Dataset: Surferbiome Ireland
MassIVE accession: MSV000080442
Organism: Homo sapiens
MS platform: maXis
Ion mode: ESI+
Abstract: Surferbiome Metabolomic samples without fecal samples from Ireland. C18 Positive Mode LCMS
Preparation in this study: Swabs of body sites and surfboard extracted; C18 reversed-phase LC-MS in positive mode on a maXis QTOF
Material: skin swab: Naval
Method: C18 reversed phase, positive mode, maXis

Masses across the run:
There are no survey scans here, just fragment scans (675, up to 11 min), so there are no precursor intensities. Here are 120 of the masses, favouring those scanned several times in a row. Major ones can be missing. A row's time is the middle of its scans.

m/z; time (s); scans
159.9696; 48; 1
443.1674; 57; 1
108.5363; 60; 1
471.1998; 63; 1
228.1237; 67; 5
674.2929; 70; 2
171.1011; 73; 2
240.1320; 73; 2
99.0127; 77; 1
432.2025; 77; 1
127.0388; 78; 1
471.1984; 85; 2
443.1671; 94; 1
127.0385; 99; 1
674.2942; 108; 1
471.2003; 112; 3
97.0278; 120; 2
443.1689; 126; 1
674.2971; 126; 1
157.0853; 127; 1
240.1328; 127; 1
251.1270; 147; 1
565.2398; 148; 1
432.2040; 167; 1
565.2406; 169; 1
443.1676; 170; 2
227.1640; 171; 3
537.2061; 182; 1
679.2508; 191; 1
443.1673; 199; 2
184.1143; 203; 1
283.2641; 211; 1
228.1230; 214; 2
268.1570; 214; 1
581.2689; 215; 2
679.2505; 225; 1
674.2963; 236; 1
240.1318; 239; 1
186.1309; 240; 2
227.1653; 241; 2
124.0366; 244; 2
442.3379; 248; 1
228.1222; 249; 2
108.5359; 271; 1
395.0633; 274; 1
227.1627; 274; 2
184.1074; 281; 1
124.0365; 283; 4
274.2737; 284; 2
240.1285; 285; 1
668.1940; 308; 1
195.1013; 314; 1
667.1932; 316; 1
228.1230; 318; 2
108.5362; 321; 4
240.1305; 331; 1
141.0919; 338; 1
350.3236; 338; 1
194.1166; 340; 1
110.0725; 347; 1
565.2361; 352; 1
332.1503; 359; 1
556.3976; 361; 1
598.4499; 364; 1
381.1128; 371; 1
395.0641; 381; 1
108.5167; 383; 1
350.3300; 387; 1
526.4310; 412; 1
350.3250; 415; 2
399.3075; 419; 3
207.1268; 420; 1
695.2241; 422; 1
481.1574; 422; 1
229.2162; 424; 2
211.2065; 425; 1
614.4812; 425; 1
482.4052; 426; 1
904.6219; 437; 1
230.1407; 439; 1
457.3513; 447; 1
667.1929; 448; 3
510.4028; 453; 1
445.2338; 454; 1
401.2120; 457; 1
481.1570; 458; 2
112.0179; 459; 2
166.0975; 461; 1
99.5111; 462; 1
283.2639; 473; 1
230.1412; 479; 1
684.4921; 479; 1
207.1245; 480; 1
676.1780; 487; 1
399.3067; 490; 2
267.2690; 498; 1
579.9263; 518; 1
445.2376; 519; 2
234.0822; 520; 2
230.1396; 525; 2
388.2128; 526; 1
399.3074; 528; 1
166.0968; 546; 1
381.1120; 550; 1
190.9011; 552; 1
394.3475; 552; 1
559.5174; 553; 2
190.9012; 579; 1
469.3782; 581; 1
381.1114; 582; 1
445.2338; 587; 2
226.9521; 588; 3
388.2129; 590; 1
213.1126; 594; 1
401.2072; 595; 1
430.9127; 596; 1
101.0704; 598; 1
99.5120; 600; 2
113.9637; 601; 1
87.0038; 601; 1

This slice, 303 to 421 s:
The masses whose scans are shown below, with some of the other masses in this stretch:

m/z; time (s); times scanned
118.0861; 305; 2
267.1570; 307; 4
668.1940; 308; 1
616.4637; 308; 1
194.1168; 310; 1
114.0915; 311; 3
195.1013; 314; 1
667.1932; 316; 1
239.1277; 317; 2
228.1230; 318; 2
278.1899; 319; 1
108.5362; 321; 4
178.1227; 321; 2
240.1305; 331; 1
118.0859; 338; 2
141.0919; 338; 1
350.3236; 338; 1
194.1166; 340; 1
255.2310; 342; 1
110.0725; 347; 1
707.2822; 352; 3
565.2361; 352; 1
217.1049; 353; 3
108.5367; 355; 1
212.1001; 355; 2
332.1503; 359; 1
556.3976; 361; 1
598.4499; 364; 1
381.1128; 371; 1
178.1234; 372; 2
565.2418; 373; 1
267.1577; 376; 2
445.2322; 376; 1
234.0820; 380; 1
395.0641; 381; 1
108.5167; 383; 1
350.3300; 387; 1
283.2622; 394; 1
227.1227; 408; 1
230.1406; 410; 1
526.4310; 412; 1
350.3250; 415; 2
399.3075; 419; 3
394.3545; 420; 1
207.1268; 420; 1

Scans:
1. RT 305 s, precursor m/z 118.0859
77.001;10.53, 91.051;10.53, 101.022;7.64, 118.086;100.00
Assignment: Best ion formula, uncertain: C5H12NO2+. This scan alone may not settle the call.

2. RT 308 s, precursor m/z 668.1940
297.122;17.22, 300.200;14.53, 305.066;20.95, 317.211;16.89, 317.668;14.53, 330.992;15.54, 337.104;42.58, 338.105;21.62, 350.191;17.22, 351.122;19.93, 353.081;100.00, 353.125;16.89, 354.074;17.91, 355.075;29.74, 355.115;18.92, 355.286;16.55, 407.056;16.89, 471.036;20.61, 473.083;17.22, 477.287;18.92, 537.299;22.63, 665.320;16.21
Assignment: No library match. Candidate ion formulas, none certain: C28H34N3O16+, score 0.18.

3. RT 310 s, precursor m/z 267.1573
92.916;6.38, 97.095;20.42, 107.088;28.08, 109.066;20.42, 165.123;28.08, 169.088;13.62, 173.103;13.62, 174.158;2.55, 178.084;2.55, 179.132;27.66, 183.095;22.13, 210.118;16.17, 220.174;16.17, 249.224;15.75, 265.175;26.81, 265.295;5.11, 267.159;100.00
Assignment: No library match. No formula scored well. Low-mass fragments fit 173.103 C6H13N4O2+.

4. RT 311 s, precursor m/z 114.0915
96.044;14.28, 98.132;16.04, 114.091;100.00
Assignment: Best ion formula, uncertain: C6H12NO+. Another ion of the same compound would help confirm this.

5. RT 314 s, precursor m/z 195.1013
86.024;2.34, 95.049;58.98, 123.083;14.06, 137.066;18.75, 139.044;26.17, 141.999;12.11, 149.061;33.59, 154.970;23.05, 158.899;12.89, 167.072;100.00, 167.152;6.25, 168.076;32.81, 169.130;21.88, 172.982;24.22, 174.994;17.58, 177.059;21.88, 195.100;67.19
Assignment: Likely formula C11H14O3 ([M+H]+, ion C11H15O3+).

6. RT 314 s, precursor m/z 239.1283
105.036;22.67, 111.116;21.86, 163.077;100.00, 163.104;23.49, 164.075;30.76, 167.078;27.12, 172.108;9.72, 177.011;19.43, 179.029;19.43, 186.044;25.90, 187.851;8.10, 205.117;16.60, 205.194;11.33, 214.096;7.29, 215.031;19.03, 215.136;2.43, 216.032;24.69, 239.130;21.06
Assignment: Ion formula C13H19O4+; adduct and structure open. This scan alone may not settle the call. Much of the strong signal is not assigned to this ion.

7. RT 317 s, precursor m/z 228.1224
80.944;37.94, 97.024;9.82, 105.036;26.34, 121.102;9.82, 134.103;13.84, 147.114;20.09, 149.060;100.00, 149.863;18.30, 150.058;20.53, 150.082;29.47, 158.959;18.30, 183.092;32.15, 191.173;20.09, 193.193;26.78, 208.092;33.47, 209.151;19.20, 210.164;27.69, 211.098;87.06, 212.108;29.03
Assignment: Ion formula C11H18NO4+; adduct and structure open. This scan alone may not settle the call. Much of the strong signal is not assigned to this ion.

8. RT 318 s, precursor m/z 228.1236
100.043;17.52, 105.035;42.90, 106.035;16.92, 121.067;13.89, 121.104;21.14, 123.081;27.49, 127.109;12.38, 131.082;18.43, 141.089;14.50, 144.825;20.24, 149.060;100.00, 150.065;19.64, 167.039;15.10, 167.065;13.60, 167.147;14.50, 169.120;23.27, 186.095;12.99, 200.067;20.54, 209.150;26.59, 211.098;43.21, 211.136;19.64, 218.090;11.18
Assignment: Ion formula C11H18NO4+; adduct and structure open. Much of the strong signal is not assigned to this ion.

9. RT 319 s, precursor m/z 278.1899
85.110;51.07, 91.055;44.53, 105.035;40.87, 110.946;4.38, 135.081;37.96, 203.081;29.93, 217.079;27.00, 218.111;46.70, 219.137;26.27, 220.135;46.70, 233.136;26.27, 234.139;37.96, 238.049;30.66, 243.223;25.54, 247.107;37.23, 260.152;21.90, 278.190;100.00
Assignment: Best ion formula, uncertain: C20H24N+. This scan alone may not settle the call. Much of the strong signal is not assigned to this ion.

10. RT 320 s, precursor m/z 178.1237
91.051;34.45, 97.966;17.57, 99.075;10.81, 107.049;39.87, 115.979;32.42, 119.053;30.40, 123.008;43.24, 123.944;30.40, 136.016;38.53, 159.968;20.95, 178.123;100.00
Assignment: Ion formula C11H16NO+; adduct and structure open. This scan alone may not settle the call. Much of the strong signal is not assigned to this ion.

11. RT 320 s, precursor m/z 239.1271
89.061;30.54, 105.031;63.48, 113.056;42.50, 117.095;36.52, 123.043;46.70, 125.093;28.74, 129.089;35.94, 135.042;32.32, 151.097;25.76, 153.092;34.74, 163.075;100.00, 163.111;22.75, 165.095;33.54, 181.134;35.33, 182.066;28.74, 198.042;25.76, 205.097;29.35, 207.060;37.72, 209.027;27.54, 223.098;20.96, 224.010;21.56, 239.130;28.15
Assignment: Ion formula C13H19O4+; adduct and structure open. This scan alone may not settle the call. Much of the strong signal is not assigned to this ion.

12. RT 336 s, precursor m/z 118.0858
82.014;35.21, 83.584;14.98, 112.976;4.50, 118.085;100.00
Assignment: Best ion formula, uncertain: C5H12NO2+. This scan alone may not settle the call.

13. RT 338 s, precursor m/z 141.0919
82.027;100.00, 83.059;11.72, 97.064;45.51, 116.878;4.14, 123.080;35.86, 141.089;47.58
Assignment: Best ion formula, uncertain: C8H13O2+. Possibly formed in the source.

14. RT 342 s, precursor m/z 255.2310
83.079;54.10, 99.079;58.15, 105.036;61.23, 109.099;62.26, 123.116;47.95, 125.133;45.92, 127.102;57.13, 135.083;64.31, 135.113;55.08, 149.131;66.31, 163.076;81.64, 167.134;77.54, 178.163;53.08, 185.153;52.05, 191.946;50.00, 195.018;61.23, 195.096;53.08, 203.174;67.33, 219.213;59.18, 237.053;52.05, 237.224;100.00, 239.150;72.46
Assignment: Best ion formula, uncertain: C16H31O2+. This scan alone may not settle the call. Much of the strong signal is not assigned to this ion.

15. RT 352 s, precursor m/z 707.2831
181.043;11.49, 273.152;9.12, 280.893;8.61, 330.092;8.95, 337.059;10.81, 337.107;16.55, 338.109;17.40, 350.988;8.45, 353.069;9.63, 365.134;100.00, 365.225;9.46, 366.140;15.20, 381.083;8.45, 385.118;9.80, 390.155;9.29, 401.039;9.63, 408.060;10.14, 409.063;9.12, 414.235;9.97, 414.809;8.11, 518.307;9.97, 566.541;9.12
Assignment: Best ion formula, uncertain: C40H44NaO10+. Another ion of the same compound would help confirm this. (p = 0.62).
Annotated peaks: 408.060 = C23H13NaO6+•; 385.118 = C26H18NaO2+; 381.083 = C17H17O10+

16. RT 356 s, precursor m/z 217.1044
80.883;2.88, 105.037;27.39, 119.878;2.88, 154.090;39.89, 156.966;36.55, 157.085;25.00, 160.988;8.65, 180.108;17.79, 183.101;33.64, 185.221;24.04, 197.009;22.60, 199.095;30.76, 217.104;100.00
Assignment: Best ion formula, uncertain: C6H13N6O3+. Much of the strong signal is not assigned to this ion.

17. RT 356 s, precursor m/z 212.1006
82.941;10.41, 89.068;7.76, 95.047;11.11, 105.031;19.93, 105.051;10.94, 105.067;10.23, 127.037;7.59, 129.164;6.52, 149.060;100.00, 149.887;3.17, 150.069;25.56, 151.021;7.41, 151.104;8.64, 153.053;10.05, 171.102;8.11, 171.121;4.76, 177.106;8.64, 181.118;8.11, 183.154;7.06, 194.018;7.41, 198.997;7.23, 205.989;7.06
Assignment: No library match. No formula scored well.

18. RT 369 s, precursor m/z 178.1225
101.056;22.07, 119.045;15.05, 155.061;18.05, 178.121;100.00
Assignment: Best ion formula, uncertain: C11H16NO+. This scan alone may not settle the call.

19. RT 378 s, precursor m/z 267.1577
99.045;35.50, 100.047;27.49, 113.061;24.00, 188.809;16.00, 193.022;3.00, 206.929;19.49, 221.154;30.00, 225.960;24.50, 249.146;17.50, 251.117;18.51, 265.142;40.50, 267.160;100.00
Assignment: Best ion formula, uncertain: C15H23O4+. The call may need more than this one scan.

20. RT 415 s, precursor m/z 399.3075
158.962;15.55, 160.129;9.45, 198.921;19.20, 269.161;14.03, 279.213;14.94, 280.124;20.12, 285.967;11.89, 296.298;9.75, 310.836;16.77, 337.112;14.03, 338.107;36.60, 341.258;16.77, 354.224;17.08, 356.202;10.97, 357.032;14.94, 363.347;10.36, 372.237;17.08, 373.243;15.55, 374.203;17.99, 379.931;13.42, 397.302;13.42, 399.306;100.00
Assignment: Best ion formula, uncertain: C21H44NaO5+. Another ion of the same compound would help confirm this. Much of the strong signal is not assigned to this ion.

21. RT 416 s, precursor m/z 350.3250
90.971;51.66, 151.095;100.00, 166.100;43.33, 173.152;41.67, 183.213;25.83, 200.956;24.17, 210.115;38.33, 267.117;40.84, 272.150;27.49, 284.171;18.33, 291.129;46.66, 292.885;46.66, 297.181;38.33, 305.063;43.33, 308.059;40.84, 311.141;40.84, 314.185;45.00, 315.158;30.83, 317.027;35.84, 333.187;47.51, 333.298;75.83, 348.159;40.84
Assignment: Best ion formula, uncertain: C19H44NO4+. This scan alone may not settle the call. Much of the strong signal is not assigned to this ion.

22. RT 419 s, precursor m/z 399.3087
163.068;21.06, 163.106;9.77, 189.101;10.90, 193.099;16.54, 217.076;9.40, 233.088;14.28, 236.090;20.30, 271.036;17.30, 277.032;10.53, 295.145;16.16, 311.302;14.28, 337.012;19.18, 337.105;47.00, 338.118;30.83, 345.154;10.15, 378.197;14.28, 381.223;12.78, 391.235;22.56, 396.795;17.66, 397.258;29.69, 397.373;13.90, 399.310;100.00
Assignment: Best ion formula, uncertain: C21H44NaO5+. Another ion of the same compound would help confirm this. Much of the strong signal is not assigned to this ion.

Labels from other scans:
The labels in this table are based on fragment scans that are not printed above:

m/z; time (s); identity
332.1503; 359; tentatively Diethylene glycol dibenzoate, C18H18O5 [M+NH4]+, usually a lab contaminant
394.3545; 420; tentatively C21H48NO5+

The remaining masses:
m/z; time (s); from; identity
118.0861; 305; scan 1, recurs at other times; tentatively C5H12NO2+ (perhaps background, or a peak's tail)
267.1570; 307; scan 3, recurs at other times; unlabelled (perhaps background, or a peak's tail)
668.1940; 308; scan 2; unlabelled
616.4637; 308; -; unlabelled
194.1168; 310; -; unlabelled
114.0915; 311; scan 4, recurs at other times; tentatively C6H12NO+ (perhaps background, or a peak's tail)
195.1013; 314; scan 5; probably C11H14O3 [M+H]+
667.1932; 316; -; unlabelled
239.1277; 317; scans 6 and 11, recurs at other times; probably C13H19O4+ (the spectrum may be mixed) (perhaps background, or a peak's tail)
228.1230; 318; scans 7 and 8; probably C11H18NO4+ (the spectrum may be mixed)
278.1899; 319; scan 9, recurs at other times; tentatively C20H24N+ (the spectrum may be mixed) (perhaps background, or a peak's tail)
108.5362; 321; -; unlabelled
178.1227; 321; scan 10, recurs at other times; probably C11H16NO+ (the spectrum may be mixed) (perhaps background, or a peak's tail)
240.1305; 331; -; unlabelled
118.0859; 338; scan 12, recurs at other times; tentatively C5H12NO2+ (perhaps background, or a peak's tail)
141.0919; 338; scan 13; tentatively C8H13O2+
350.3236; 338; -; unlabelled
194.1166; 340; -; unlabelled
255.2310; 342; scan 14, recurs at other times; tentatively C16H31O2+ (the spectrum may be mixed) (perhaps background, or a peak's tail)
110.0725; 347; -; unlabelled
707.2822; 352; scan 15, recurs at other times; tentatively C40H44NaO10+ (perhaps background, or a peak's tail)
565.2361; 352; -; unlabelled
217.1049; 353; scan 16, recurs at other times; tentatively C6H13N6O3+ (the spectrum may be mixed) (perhaps background, or a peak's tail)
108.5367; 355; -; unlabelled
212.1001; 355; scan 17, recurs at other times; unlabelled (perhaps background, or a peak's tail)
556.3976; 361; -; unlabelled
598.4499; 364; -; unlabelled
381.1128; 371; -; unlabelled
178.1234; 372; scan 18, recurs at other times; tentatively C11H16NO+ (perhaps background, or a peak's tail)
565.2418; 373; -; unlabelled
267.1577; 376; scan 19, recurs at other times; tentatively C15H23O4+ (perhaps background, or a peak's tail)
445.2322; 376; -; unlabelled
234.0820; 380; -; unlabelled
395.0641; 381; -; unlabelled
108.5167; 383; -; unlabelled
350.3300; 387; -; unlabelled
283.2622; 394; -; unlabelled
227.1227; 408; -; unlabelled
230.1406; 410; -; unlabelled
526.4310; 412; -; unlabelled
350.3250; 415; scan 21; tentatively C19H44NO4+ (the spectrum may be mixed)
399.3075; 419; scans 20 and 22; tentatively C21H44NaO5+ (the spectrum may be mixed)
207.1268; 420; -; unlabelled